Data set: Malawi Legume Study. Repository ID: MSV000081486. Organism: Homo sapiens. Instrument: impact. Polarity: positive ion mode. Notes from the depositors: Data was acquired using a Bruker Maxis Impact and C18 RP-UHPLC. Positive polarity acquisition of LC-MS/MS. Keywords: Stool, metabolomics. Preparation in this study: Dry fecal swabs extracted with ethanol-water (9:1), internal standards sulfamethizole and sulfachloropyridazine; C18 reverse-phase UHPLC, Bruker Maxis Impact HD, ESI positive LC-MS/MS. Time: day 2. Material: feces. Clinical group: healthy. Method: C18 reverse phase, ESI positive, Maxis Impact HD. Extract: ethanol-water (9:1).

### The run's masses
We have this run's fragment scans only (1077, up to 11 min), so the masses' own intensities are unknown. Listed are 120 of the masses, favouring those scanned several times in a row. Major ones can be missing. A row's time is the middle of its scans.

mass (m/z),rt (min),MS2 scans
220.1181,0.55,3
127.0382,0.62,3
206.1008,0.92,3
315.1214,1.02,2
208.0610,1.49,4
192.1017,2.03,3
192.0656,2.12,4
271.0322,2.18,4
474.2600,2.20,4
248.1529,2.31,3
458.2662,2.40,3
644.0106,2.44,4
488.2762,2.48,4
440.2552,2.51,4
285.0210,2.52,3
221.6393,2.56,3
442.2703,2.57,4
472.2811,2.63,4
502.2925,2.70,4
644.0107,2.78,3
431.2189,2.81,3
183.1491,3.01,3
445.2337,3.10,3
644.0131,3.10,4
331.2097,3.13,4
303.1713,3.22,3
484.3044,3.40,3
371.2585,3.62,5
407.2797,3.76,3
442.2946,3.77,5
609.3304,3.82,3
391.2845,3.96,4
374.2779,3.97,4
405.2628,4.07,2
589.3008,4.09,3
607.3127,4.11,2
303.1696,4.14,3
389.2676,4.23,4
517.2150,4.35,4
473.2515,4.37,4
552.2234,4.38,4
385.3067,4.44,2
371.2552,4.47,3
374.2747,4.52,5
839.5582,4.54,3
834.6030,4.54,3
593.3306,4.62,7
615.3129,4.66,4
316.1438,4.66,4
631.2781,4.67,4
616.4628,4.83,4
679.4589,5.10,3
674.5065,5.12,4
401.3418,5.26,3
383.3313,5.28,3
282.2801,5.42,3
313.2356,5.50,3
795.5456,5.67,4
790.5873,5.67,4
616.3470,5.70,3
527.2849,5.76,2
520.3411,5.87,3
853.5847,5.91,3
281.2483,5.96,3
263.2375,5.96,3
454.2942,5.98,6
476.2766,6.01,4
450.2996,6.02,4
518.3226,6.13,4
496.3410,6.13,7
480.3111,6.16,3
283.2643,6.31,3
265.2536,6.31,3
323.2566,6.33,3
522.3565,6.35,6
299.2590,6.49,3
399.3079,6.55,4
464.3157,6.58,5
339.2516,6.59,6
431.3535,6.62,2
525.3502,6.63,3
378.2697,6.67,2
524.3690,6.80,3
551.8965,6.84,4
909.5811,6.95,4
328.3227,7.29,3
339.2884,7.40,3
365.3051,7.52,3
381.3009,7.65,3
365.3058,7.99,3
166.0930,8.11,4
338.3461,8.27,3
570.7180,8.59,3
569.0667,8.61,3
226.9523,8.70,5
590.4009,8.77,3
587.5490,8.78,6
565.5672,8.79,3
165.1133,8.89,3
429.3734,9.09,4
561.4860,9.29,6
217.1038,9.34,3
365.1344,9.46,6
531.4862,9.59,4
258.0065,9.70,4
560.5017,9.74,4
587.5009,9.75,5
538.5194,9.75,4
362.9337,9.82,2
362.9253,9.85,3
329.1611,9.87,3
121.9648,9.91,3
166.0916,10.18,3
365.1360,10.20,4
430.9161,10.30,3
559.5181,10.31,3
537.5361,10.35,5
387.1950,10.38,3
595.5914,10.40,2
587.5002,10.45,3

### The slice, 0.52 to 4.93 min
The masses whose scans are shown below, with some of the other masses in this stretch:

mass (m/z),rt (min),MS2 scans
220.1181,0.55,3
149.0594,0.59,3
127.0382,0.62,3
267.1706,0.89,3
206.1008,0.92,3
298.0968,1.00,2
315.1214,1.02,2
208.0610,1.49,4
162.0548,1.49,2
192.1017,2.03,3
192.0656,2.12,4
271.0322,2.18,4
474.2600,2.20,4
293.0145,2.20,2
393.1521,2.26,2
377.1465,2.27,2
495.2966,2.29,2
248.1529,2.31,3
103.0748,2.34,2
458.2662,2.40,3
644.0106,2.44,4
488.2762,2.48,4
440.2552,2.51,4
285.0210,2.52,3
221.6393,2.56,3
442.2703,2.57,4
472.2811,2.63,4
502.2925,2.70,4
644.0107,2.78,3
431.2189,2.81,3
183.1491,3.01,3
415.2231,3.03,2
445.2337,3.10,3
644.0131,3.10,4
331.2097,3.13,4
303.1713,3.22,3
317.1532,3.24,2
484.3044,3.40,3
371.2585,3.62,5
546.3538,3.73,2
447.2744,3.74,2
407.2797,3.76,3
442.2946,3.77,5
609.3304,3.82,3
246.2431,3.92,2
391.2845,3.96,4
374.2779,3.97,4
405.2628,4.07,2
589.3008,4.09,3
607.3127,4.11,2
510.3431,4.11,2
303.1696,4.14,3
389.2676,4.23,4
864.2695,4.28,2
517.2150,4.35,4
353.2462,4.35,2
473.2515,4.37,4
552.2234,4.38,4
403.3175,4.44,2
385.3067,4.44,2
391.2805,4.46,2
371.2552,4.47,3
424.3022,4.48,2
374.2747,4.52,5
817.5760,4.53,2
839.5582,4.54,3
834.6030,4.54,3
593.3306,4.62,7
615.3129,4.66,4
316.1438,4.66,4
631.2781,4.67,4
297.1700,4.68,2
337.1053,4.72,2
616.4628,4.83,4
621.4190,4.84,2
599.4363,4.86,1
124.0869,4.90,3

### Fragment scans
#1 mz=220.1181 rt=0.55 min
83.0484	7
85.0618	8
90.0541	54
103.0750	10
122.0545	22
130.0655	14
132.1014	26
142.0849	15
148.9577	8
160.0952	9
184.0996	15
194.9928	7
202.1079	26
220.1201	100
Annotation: [M+H]+ of C9H17NO5; best candidate, uncertain: pantothenic acid, CC(C)(CO)C(O)C(=O)NCCC(=O)O. (p = 0.58).
Annotated peaks: 83.0484 C5H7O+ (loss of C4H11NO4); 90.0541 C3H8NO2+ (loss of C6H10O3); 103.0750 C5H11O2+ (loss of C4H7NO3); 130.0655 C9H8N+; 132.1014 C6H14NO2+ (loss of C3H4O3); 142.0849 C7H12NO2+ (loss of C2H6O3); 160.0952 C7H14NO3+ (loss of C2H4O2); 202.1079 C9H16NO4+ (loss of H2O); 220.1201 precursor
Possible structures for C9H17NO5 [M+H]+ (probability): pantothenic acid, CC(C)(CO)C(O)C(=O)NCCC(=O)O (0.58); not listed (0.42)

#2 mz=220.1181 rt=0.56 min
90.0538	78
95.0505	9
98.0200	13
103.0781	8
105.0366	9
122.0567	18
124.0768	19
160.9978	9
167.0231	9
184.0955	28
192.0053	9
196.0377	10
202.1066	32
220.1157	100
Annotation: [M+H]+ of C9H17NO5; best candidate, uncertain: pantothenic acid, CC(C)(CO)C(O)C(=O)NCCC(=O)O. (p = 0.58).
Annotated peaks: 90.0538 C3H8NO2+ (loss of C6H10O3); 95.0505 C6H7O+; 124.0768 C7H10NO+; 184.0955 C9H14NO3+ (loss of 2 H2O); 202.1066 C9H16NO4+ (loss of H2O); 220.1157 precursor
Possible structures for C9H17NO5 [M+H]+ (probability): pantothenic acid, CC(C)(CO)C(O)C(=O)NCCC(=O)O (0.58); 3-(3,6-dihydroxyhexanoylamino)propanoic acid, O=C(O)CCNC(=O)CC(O)CCCO (0.03); not listed (0.39)

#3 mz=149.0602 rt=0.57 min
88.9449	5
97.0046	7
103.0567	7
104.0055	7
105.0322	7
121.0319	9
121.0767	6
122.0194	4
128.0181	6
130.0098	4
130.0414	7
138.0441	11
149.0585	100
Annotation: The ion is C9H9O2+. A better scan would help confirm this.

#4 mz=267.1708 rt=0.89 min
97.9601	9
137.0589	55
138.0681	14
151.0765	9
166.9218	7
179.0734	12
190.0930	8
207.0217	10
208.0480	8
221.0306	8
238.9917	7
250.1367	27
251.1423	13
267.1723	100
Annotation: Best ion formula, uncertain: C14H23N2O3+. A better scan would help confirm this.

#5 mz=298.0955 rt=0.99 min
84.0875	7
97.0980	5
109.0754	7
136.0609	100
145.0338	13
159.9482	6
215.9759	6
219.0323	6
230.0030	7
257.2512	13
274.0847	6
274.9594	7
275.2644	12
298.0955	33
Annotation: [M+H]+ of C11H15N5O3S; best candidate, uncertain: 5'-methylthioadenosine, CSCC1OC(n2cnc3c(N)ncnc32)C(O)C1O. (p = 0.58).
Annotated peaks: 109.0754 C6H9N2+ (loss of C5H7N3O3S); 136.0609 C5H6N5+ (loss of C6H10O3S); 219.0323 C9H7N4OS+; 298.0955 precursor
Possible structures for C11H15N5O3S [M+H]+ (probability): 5'-methylthioadenosine, CSCC1OC(n2cnc3c(N)ncnc32)C(O)C1O (0.58); not listed (0.42)

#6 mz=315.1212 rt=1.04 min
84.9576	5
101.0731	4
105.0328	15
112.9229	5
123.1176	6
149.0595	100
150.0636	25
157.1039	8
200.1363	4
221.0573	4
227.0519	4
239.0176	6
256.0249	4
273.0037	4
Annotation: [M+H]+ of C18H18O5; a weak lead is Diethylene glycol dibenzoate, O=C(OCCOCCOC(=O)c1ccccc1)c1ccccc1 or something close to it. A better scan would help confirm this. (p = 0.53).
Annotated peaks: 105.0328 C7H5O+; 149.0595 C9H9O2+ (loss of C9H10O3)
Possible structures for C18H18O5 [M+H]+ (probability): Diethylene glycol dibenzoate, O=C(OCCOCCOC(=O)c1ccccc1)c1ccccc1 (0.35); not listed (0.65)

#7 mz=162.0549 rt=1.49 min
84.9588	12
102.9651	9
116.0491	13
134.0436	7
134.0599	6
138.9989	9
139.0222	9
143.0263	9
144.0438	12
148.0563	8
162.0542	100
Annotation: The ion is C9H8NO2+. Possibly formed in the source.

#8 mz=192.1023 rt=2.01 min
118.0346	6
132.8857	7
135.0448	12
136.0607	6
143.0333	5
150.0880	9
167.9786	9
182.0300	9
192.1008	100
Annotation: The ion is C11H14NO2+. A better scan would help confirm this.

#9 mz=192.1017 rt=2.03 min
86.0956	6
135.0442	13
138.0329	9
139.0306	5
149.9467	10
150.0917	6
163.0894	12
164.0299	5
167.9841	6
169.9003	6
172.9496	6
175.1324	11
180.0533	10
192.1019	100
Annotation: Best ion formula, uncertain: C11H14NO2+. A better scan would help confirm this.

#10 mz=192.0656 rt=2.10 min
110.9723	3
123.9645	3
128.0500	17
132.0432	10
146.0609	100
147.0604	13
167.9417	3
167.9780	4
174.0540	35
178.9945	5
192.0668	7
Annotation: Likely (2-oxo-2,3-dihydro-1H-indol-3-yl)acetic acid, O=C(O)CC1C(O)=Nc2ccccc21 (C10H9NO3, [M+H]+). (p = 0.78). Class: Indoles and derivatives.
Annotated peaks: 128.0500 C9H6N+ (loss of CH2O2 + H2O); 132.0432 C8H6NO+ from *C1C(O)=Nc2ccccc21; 146.0609 C9H8NO+ (loss of CH2O2); 174.0540 C10H8NO2+ (loss of H2O); 192.0668 precursor
Possible structures for C10H9NO3 [M+H]+ (probability): (2-oxo-2,3-dihydro-1H-indol-3-yl)acetic acid, O=C(O)CC1C(O)=Nc2ccccc21 (0.78); 4-hydroxy-1,2-dihydroquinoline-2-carboxylic acid, O=C(O)C1C=C(O)c2ccccc2N1 (0.03); not listed (0.19)

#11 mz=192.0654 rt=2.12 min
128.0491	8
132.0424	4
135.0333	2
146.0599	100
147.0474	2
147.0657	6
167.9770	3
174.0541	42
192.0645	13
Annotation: Likely (2-oxo-2,3-dihydro-1H-indol-3-yl)acetic acid, O=C(O)CC1C(O)=Nc2ccccc21 (C10H9NO3, [M+H]+). (p = 0.78).
Annotated peaks: 128.0491 C9H6N+ (loss of CH2O2 + H2O); 146.0599 C9H8NO+ (loss of CH2O2); 174.0541 C10H8NO2+ (loss of H2O); 192.0645 precursor
Possible structures for C10H9NO3 [M+H]+ (probability): (2-oxo-2,3-dihydro-1H-indol-3-yl)acetic acid, O=C(O)CC1C(O)=Nc2ccccc21 (0.78); 4-hydroxy-1,2-dihydroquinoline-2-carboxylic acid, O=C(O)C1C=C(O)c2ccccc2N1 (0.03); not listed (0.19)

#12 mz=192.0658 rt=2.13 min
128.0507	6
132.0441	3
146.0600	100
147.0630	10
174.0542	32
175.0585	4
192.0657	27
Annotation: Likely (2-oxo-2,3-dihydro-1H-indol-3-yl)acetic acid, O=C(O)CC1C(O)=Nc2ccccc21 (C10H9NO3, [M+H]+). (p = 0.78).
Annotated peaks: 128.0507 C9H6N+ (loss of CH2O2 + H2O); 146.0600 C9H8NO+ (loss of CH2O2); 174.0542 C10H8NO2+ (loss of H2O); 192.0657 precursor
Possible structures for C10H9NO3 [M+H]+ (probability): (2-oxo-2,3-dihydro-1H-indol-3-yl)acetic acid, O=C(O)CC1C(O)=Nc2ccccc21 (0.78); 4-hydroxy-1,2-dihydroquinoline-2-carboxylic acid, O=C(O)C1C=C(O)c2ccccc2N1 (0.03); not listed (0.19)

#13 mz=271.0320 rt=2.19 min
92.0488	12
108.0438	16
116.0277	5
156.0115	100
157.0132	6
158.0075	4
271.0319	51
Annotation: sulfamethizole, Cc1nnc(NS(=O)(=O)c2ccc(N)cc2)s1; C9H10N4O2S2, [M+H]+. No standard was run. (p = 0.94).
Annotated peaks: 92.0488 C6H6N+ from *c1ccc(N)cc1; 108.0438 C6H6NO+ (loss of C3H5N3OS2); 116.0277 C3H6N3S+ (loss of C6H5NO2S); 156.0115 C6H6NO2S+ from *S(=O)(=O)c1ccc(N)cc1; 158.0075 C6H8NS2+ (loss of C3H3N3O2); 271.0319 precursor
Possible structures for C9H10N4O2S2 [M+H]+ (probability): sulfamethizole, Cc1nnc(NS(=O)(=O)c2ccc(N)cc2)s1 (0.94); not listed (0.06)

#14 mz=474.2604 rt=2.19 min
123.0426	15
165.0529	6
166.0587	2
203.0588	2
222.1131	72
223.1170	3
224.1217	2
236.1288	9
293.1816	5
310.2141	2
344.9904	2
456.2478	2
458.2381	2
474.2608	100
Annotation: Likely Di-dihydrocaffeoyl spermidine, O=C(CCc1ccc(O)c(O)c1)NCCCCNCCCNC(=O)CCc1ccc(O)c(O)c1 (C25H35N3O6, [M+H]+). (p = 0.78).
Annotated peaks: 222.1131 C12H16NO3+ from *CCCNC(=O)CCc1ccc(O)c(O)c1; 236.1288 C13H18NO3+ from *CCCCNC(=O)CCc1ccc(O)c(O)c1; 474.2608 precursor
Possible structures for C25H35N3O6 [M+H]+ (probability): Di-dihydrocaffeoyl spermidine, O=C(CCc1ccc(O)c(O)c1)NCCCCNCCCNC(=O)CCc1ccc(O)c(O)c1 (0.78); NCCCCN(CCCNC(=O)CCc1ccc(O)c(O)c1)C(=O)CCc1ccc(O)c(O)c1 (0.06); NCCCNCCCCN(C(=O)CCc1ccc(O)c(O)c1)C(=O)CCc1ccc(O)c(O)c1 (0.03); NCCCN(CCCCNC(=O)CCc1ccc(O)c(O)c1)C(=O)CCc1ccc(O)c(O)c1 (0.03); not listed (0.10)

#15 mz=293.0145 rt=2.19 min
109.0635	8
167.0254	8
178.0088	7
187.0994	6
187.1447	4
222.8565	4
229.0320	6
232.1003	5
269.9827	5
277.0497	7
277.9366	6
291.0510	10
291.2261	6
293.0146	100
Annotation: Comes out with scan 13, and together they fit one molecule, C9H10N4O2S2, as [M+H]+ there and [M+Na]+ here. So this ion is probably C9H10N4NaO2S2+.

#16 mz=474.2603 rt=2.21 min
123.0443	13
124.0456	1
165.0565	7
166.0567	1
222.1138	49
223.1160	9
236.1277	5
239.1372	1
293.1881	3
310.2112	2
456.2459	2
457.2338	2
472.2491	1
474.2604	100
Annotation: Likely Di-dihydrocaffeoyl spermidine, O=C(CCc1ccc(O)c(O)c1)NCCCCNCCCNC(=O)CCc1ccc(O)c(O)c1 (C25H35N3O6, [M+H]+). (p = 0.79).
Annotated peaks: 123.0443 C7H7O2+ from *Cc1ccc(O)c(O)c1; 165.0565 C9H9O3+ from *C(=O)CCc1ccc(O)c(O)c1; 222.1138 C12H16NO3+ from *CCCNC(=O)CCc1ccc(O)c(O)c1; 236.1277 C13H18NO3+ from *CCCCNC(=O)CCc1ccc(O)c(O)c1; 456.2459 C25H34N3O5+ (loss of H2O); 474.2604 precursor
Possible structures for C25H35N3O6 [M+H]+ (probability): Di-dihydrocaffeoyl spermidine, O=C(CCc1ccc(O)c(O)c1)NCCCCNCCCNC(=O)CCc1ccc(O)c(O)c1 (0.79); NCCCCN(CCCNC(=O)CCc1ccc(O)c(O)c1)C(=O)CCc1ccc(O)c(O)c1 (0.06); NCCCNCCCCN(C(=O)CCc1ccc(O)c(O)c1)C(=O)CCc1ccc(O)c(O)c1 (0.03); NCCCN(CCCCNC(=O)CCc1ccc(O)c(O)c1)C(=O)CCc1ccc(O)c(O)c1 (0.03); not listed (0.09)

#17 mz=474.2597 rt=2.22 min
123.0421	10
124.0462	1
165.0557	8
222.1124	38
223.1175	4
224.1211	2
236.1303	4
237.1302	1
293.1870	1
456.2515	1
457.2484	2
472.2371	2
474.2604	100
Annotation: Likely Di-dihydrocaffeoyl spermidine, O=C(CCc1ccc(O)c(O)c1)NCCCCNCCCNC(=O)CCc1ccc(O)c(O)c1 (C25H35N3O6, [M+H]+). (p = 0.80). Class: Phenols.
Annotated peaks: 165.0557 C9H9O3+ from *C(=O)CCc1ccc(O)c(O)c1; 222.1124 C12H16NO3+ from *CCCNC(=O)CCc1ccc(O)c(O)c1; 474.2604 precursor
Possible structures for C25H35N3O6 [M+H]+ (probability): Di-dihydrocaffeoyl spermidine, O=C(CCc1ccc(O)c(O)c1)NCCCCNCCCNC(=O)CCc1ccc(O)c(O)c1 (0.80); NCCCCN(CCCNC(=O)CCc1ccc(O)c(O)c1)C(=O)CCc1ccc(O)c(O)c1 (0.06); NCCCNCCCCN(C(=O)CCc1ccc(O)c(O)c1)C(=O)CCc1ccc(O)c(O)c1 (0.03); NCCCN(CCCCNC(=O)CCc1ccc(O)c(O)c1)C(=O)CCc1ccc(O)c(O)c1 (0.03); not listed (0.08)

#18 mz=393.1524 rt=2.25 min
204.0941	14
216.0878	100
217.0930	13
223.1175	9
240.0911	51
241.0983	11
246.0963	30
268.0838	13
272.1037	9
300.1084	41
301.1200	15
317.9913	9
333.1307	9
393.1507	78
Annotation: Best ion formula, uncertain: C16H21N6O6+. A better scan would help confirm this. (p = 0.64).
Annotated peaks: 241.0983 C14H13N2O2+ (loss of C2H8N4O4); 272.1037 C14H14N3O3+ (loss of C2H7N3O3); 300.1084 C14H14N5O3+ (loss of C2H7NO3); 333.1307 C14H17N6O4+ (loss of C2H4O2); 393.1507 precursor
Possible structures for C16H20N6O6 [M+H]+ (probability): COC(=O)NC(C(=O)OC)C(O)Cc1c(C)nc2n(C)c3nc[nH]c3c(=O)n12 (0.22); not listed (0.78)

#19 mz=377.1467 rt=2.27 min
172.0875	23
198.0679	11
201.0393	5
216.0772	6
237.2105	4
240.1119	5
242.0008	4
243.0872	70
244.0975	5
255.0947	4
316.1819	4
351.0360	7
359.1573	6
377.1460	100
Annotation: [M+H]+ of C17H20N4O6; best candidate, uncertain: Riboflavin, Cc1cc2nc3c(=O)[nH]c(=O)nc-3n(CC(O)C(O)C(O)CO)c2cc1C. (p = 0.58).
Annotated peaks: 172.0875 C10H10N3+; 216.0772 C11H10N3O2+ (loss of C6H11NO4); 240.1119 C14H14N3O+ (loss of C3H7NO5); 244.0975 C14H14NO3+ (loss of C3H7N3O3); 255.0947 C11H15N2O5+ (loss of C6H6N2O); 377.1460 precursor
Possible structures for C17H20N4O6 [M+H]+ (probability): Riboflavin, Cc1cc2nc3c(=O)[nH]c(=O)nc-3n(CC(O)C(O)C(O)CO)c2cc1C (0.58); Cc1ccc2c(nc3c(=O)[nH]c(=O)nc-3n2CC(O)C(O)C(O)CO)c1C (0.09); Cc1ccc2nc3c(=O)[nH]c(=O)nc-3n(CC(O)C(O)C(O)CO)c2c1C (0.03); not listed (0.30)

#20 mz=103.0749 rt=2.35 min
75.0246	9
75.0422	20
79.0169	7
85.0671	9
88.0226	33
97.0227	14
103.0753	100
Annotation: Best ion formula, uncertain: C5H11O2+.

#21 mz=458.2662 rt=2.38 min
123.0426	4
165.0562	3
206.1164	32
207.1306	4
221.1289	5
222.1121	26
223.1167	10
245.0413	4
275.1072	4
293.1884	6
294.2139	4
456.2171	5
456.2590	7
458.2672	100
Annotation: C25H36N3O5+; most likely C25H35N3O5 as [M+H]+. No structure assigned. (p = 0.89). Class: Phenols. A better scan would help confirm this.
Annotated peaks: 165.0562 C9H9O3+; 206.1164 C12H16NO2+; 221.1289 C12H17N2O2+; 222.1121 C12H16NO3+; 458.2672 precursor
Possible structures for C25H35N3O5 [M+H]+ (probability): O=C(CCc1ccc(O)c(O)c1)NCCCCNCCCNC(=O)CCc1cccc(O)c1 (in silico) (0.13); O=C(CCc1ccc(O)c(O)c1)NCCCCNCCCNC(=O)CCc1ccc(O)cc1 (in silico) (0.03); not listed (0.84)

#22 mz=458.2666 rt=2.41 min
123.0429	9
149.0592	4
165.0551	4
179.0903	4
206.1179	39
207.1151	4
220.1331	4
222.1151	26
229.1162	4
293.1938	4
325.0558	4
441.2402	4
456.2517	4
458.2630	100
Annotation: C25H36N3O5+; most likely C25H35N3O5 as [M+H]+. No structure assigned. A better scan would help confirm this. (p = 0.87).
Annotated peaks: 149.0592 C9H9O2+; 165.0551 C9H9O3+; 179.0903 C7H15O5+; 206.1179 C12H16NO2+; 220.1331 C13H18NO2+; 229.1162 C10H17N2O4+; 441.2402 C25H33N2O5+ (loss of NH3); 458.2630 precursor
Possible structures for C25H35N3O5 [M+H]+ (probability): O=C(CCc1ccc(O)c(O)c1)NCCCCNCCCNC(=O)CCc1cccc(O)c1 (in silico) (0.13); O=C(CCc1ccc(O)c(O)c1)NCCCCNCCCNC(=O)CCc1ccc(O)cc1 (in silico) (0.03); not listed (0.84)

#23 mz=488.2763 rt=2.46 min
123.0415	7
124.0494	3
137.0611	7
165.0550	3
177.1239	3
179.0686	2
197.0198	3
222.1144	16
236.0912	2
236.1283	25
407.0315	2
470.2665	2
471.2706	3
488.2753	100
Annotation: Best ion formula, uncertain: C26H38N3O6+. (p = 0.66).
Annotated peaks: 123.0415 C2H7N2O4+; 124.0494 C5H6N3O+; 137.0611 C8H9O2+; 165.0550 C9H9O3+; 177.1239 C7H17N2O3+; 197.0198 C7H5N2O5+; 222.1144 C12H16NO3+; 236.0912 C12H14NO4+; 236.1283 C13H18NO3+; 470.2665 C26H36N3O5+ (loss of H2O); 488.2753 precursor

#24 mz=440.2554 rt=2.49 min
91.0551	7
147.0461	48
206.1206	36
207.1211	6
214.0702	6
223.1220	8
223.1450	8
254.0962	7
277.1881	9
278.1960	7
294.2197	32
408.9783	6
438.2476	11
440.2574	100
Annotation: C25H34N3O4+; most likely C25H33N3O4 as [M+H]+. No structure assigned.

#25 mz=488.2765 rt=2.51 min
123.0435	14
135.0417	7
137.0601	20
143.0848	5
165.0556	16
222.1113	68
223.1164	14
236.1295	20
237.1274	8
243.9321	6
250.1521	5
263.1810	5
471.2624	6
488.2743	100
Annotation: Best ion formula, uncertain: C26H38N3O6+. (p = 0.59).
Annotated peaks: 123.0435 C7H7O2+; 135.0417 C3H7N2O4+; 137.0601 C8H9O2+; 143.0848 C11H11+; 165.0556 C9H9O3+; 222.1113 C12H16NO3+; 236.1295 C13H18NO3+; 237.1274 C17H17O+; 263.1810 C20H23+; 488.2743 precursor
Possible structures for C26H37N3O6 [M+H]+ (probability): O=C(CCc1ccc(O)c(O)c1)NCCCCCNCCCNC(=O)CCc1ccc(O)c(O)c1 (in silico) (0.06); CN(CCCCNC(=O)CCc1ccc(O)c(O)c1)CCCNC(=O)CCc1ccc(O)c(O)c1 (in silico) (0.05); not listed (0.89)

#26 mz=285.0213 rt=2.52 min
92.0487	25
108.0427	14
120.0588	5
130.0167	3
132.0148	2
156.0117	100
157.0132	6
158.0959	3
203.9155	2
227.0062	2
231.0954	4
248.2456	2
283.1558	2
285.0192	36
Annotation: Best ion formula, uncertain: C10H10ClN4O2S+. A better scan would help confirm this. (p = 0.57).
Annotated peaks: 92.0487 C6H6N+ (loss of C4H4ClN3O2S); 156.0117 C6H6NO2S+ (loss of C4H4ClN3); 285.0192 precursor

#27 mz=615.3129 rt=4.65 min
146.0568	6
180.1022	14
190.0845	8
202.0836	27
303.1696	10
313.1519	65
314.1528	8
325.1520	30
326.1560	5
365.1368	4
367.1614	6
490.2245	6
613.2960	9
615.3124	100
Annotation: [M+Na]+ of C33H44N4O6; best candidate, uncertain: Urobilinogen, CCC1=C(C)C(Cc2[nH]c(Cc3[nH]c(CC4NC(=O)C(C)=C4CC)c(C)c3CCC(=O)O)c(CCC(=O)O)c2C)NC1=O. (p = 0.53).
Annotated peaks: 180.1022 C10H14NO2+; 615.3124 precursor
Possible structures for C33H44N4O6 [M+Na]+ (probability): Urobilinogen, CCC1=C(C)C(Cc2[nH]c(Cc3[nH]c(CC4NC(=O)C(C)=C4CC)c(C)c3CCC(=O)O)c(CCC(=O)O)c2C)NC1=O (0.53); CCC1=C(C)C(Cc2[nH]c(Cc3[nH]c(CC4NC(=O)C(CC)=C4C)c(C)c3CCC(=O)O)c(CCC(=O)O)c2C)NC1=O (0.16); not listed (0.31)

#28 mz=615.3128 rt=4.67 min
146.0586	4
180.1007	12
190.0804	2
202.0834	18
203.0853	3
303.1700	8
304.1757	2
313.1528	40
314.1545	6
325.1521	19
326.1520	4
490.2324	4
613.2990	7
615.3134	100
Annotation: [M+Na]+ of C33H44N4O6; best candidate, uncertain: Urobilinogen, CCC1=C(C)C(Cc2[nH]c(Cc3[nH]c(CC4NC(=O)C(C)=C4CC)c(C)c3CCC(=O)O)c(CCC(=O)O)c2C)NC1=O. (p = 0.53).
Possible structures for C33H44N4O6 [M+Na]+ (probability): Urobilinogen, CCC1=C(C)C(Cc2[nH]c(Cc3[nH]c(CC4NC(=O)C(C)=C4CC)c(C)c3CCC(=O)O)c(CCC(=O)O)c2C)NC1=O (0.53); CCC1=C(C)C(Cc2[nH]c(Cc3[nH]c(CC4NC(=O)C(CC)=C4C)c(C)c3CCC(=O)O)c(CCC(=O)O)c2C)NC1=O (0.16); not listed (0.31)

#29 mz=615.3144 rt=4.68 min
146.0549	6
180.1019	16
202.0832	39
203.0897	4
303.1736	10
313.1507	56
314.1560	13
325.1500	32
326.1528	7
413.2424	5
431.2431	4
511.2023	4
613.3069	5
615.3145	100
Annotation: [M+Na]+ of C33H44N4O6; best candidate, uncertain: Urobilinogen, CCC1=C(C)C(Cc2[nH]c(Cc3[nH]c(CC4NC(=O)C(C)=C4CC)c(C)c3CCC(=O)O)c(CCC(=O)O)c2C)NC1=O. (p = 0.52).
Annotated peaks: 180.1019 C10H14NO2+; 615.3145 precursor
Possible structures for C33H44N4O6 [M+Na]+ (probability): Urobilinogen, CCC1=C(C)C(Cc2[nH]c(Cc3[nH]c(CC4NC(=O)C(C)=C4CC)c(C)c3CCC(=O)O)c(CCC(=O)O)c2C)NC1=O (0.52); CCC1=C(C)C(Cc2[nH]c(Cc3[nH]c(CC4NC(=O)C(CC)=C4C)c(C)c3CCC(=O)O)c(CCC(=O)O)c2C)NC1=O (0.16); not listed (0.32)

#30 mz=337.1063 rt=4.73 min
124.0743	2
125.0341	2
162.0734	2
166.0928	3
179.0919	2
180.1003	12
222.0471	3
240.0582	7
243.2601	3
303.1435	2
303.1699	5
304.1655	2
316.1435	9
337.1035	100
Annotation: The ion is C18H18NaO5+. Another ion of the same compound would help confirm this.

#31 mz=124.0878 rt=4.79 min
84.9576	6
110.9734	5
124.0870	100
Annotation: Best ion formula, uncertain: C6H10N3+. A better scan would help confirm this.

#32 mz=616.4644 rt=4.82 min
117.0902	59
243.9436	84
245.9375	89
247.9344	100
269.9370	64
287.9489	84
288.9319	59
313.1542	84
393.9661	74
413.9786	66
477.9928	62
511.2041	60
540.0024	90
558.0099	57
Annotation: The ion is C30H66NO11+. A better scan would help confirm this. Much of the strong signal is not assigned to this ion.

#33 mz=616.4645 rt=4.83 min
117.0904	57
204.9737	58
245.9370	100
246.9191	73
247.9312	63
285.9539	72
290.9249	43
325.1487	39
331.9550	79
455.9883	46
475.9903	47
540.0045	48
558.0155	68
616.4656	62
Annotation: Best ion formula, uncertain: C30H66NO11+. A better scan would help confirm this. Much of the strong signal is not assigned to this ion.

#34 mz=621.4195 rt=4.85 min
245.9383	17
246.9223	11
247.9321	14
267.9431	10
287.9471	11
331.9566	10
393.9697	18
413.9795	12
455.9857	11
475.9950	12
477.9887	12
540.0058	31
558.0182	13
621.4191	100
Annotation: The ion is C30H62NaO11+. Another ion of the same compound would help confirm this. Much of the strong signal is not assigned to this ion.

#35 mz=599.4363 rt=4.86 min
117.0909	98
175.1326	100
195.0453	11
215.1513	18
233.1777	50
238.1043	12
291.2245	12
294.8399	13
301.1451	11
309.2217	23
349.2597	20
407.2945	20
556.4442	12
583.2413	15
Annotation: Likely PPG (10), CC(O)COC(C)COC(C)COC(C)COC(C)COC(C)COC(C)COC(C)COC(C)COC(C)CO or a close isomer (C30H62O11, [M+H]+). A better scan would help confirm this. (p = 0.71).
Annotated peaks: 117.0909 C6H13O2+; 175.1326 C9H19O3+; 309.2217 C22H29O+; 349.2597 C18H37O6+
Possible structures for C30H62O11 [M+H]+ (probability): PPG (10), CC(O)COC(C)COC(C)COC(C)COC(C)COC(C)COC(C)COC(C)COC(C)COC(C)CO (0.47); CC(O)COC(C)COC(C)COC(C)COC(C)COCC(C)OCC(C)OCC(C)OCC(C)OCC(C)O (0.18); not listed (0.35)

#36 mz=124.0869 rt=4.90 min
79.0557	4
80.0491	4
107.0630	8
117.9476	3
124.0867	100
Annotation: C6H10N3+; most likely C6H9N3 as [M+H]+. No structure assigned.

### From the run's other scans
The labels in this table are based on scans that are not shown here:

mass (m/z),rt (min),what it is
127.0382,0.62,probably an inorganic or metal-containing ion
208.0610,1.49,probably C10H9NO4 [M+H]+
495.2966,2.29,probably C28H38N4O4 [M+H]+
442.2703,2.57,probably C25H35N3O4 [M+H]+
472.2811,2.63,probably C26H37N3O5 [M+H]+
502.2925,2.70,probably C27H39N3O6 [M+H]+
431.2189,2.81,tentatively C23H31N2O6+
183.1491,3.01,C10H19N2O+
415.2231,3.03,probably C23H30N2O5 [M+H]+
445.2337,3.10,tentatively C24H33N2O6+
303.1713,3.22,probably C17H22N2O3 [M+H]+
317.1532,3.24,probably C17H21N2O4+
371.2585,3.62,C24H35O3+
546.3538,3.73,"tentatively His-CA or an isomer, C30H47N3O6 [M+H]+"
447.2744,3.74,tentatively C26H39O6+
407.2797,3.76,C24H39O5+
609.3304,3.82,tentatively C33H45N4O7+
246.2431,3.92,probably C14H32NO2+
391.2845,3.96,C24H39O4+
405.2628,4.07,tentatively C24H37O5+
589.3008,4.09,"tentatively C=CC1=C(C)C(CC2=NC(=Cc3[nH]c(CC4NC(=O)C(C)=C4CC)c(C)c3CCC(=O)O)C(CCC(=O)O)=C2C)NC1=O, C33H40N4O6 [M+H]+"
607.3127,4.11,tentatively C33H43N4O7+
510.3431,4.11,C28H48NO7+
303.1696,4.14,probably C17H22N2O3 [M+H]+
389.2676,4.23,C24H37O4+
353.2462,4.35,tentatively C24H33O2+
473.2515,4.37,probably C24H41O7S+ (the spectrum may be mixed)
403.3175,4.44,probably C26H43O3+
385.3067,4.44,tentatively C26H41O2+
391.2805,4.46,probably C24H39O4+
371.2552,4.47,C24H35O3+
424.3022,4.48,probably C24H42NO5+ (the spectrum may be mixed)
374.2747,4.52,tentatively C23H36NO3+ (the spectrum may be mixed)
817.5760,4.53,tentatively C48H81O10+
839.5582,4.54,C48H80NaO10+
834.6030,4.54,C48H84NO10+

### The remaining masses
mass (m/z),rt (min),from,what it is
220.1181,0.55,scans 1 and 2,"tentatively pantothenic acid, C9H17NO5 [M+H]+"
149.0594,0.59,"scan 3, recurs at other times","probably C9H9O2+ (perhaps background, or a peak's tail)"
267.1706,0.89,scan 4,tentatively C14H23N2O3+
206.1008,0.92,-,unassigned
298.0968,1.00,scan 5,"tentatively 5'-methylthioadenosine, C11H15N5O3S [M+H]+"
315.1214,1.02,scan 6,"tentatively Diethylene glycol dibenzoate or an isomer, C18H18O5 [M+H]+, usually a lab contaminant"
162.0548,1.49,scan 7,probably C9H8NO2+
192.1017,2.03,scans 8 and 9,probably C11H14NO2+
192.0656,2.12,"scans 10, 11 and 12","likely (2-oxo-2,3-dihydro-1H-indol-3-yl)acetic acid, C10H9NO3 [M+H]+"
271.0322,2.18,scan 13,"sulfamethizole, C9H10N4O2S2 [M+H]+, often an added standard"
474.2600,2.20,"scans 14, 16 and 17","likely Di-dihydrocaffeoyl spermidine, C25H35N3O6 [M+H]+"
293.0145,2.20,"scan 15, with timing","probably [M+Na]+ of the molecule that gives 271.0322 (sulfamethizole), often an added standard"
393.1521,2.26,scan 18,tentatively C16H21N6O6+
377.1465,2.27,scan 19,"tentatively Riboflavin, C17H20N4O6 [M+H]+"
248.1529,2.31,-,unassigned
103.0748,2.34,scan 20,tentatively C5H11O2+
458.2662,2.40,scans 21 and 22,probably C25H35N3O5 [M+H]+
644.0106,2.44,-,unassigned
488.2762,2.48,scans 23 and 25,tentatively C26H38N3O6+
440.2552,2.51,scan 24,probably C25H33N3O4 [M+H]+
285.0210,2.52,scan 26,tentatively C10H10ClN4O2S+
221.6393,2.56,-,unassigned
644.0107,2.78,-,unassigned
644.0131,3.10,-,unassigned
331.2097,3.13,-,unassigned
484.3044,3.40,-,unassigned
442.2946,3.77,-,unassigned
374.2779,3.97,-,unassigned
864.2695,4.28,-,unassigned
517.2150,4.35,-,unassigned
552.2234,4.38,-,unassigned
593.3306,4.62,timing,probably [M+H]+ of the molecule that gives 615.3129 (tentatively Urobilinogen)
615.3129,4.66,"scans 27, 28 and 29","tentatively Urobilinogen, C33H44N4O6 [M+Na]+"
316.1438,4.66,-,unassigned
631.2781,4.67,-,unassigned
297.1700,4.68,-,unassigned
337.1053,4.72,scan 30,probably C18H18NaO5+
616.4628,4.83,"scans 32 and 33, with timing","probably [M+NH4]+ of the molecule that gives 599.4363 (likely PPG (10) or an isomer), usually a lab contaminant"
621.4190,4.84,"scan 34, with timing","probably [M+Na]+ of the molecule that gives 599.4363 (likely PPG (10) or an isomer), usually a lab contaminant"
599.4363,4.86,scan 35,"likely PPG (10) or an isomer, C30H62O11 [M+H]+, usually a lab contaminant"
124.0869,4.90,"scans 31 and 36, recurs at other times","probably C6H9N3 [M+H]+ (perhaps background, or a peak's tail)"

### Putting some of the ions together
- At 2.18 min, 2 masses probably come from one molecule, sulfamethizole (C9H10N4O2S2), often an added standard: 271.0322 [M+H]+ and 293.0145 [M+Na]+.
- At 4.66 min, 2 masses probably come from one molecule, tentatively Urobilinogen (C33H44N4O6): 615.3129 [M+Na]+ and 593.3306 [M+H]+.
- At 4.86 min, 3 masses probably come from one molecule, likely PPG (10) or an isomer (C30H62O11), usually a lab contaminant: 599.4363 [M+H]+, 621.4190 [M+Na]+ and 616.4628 [M+NH4]+.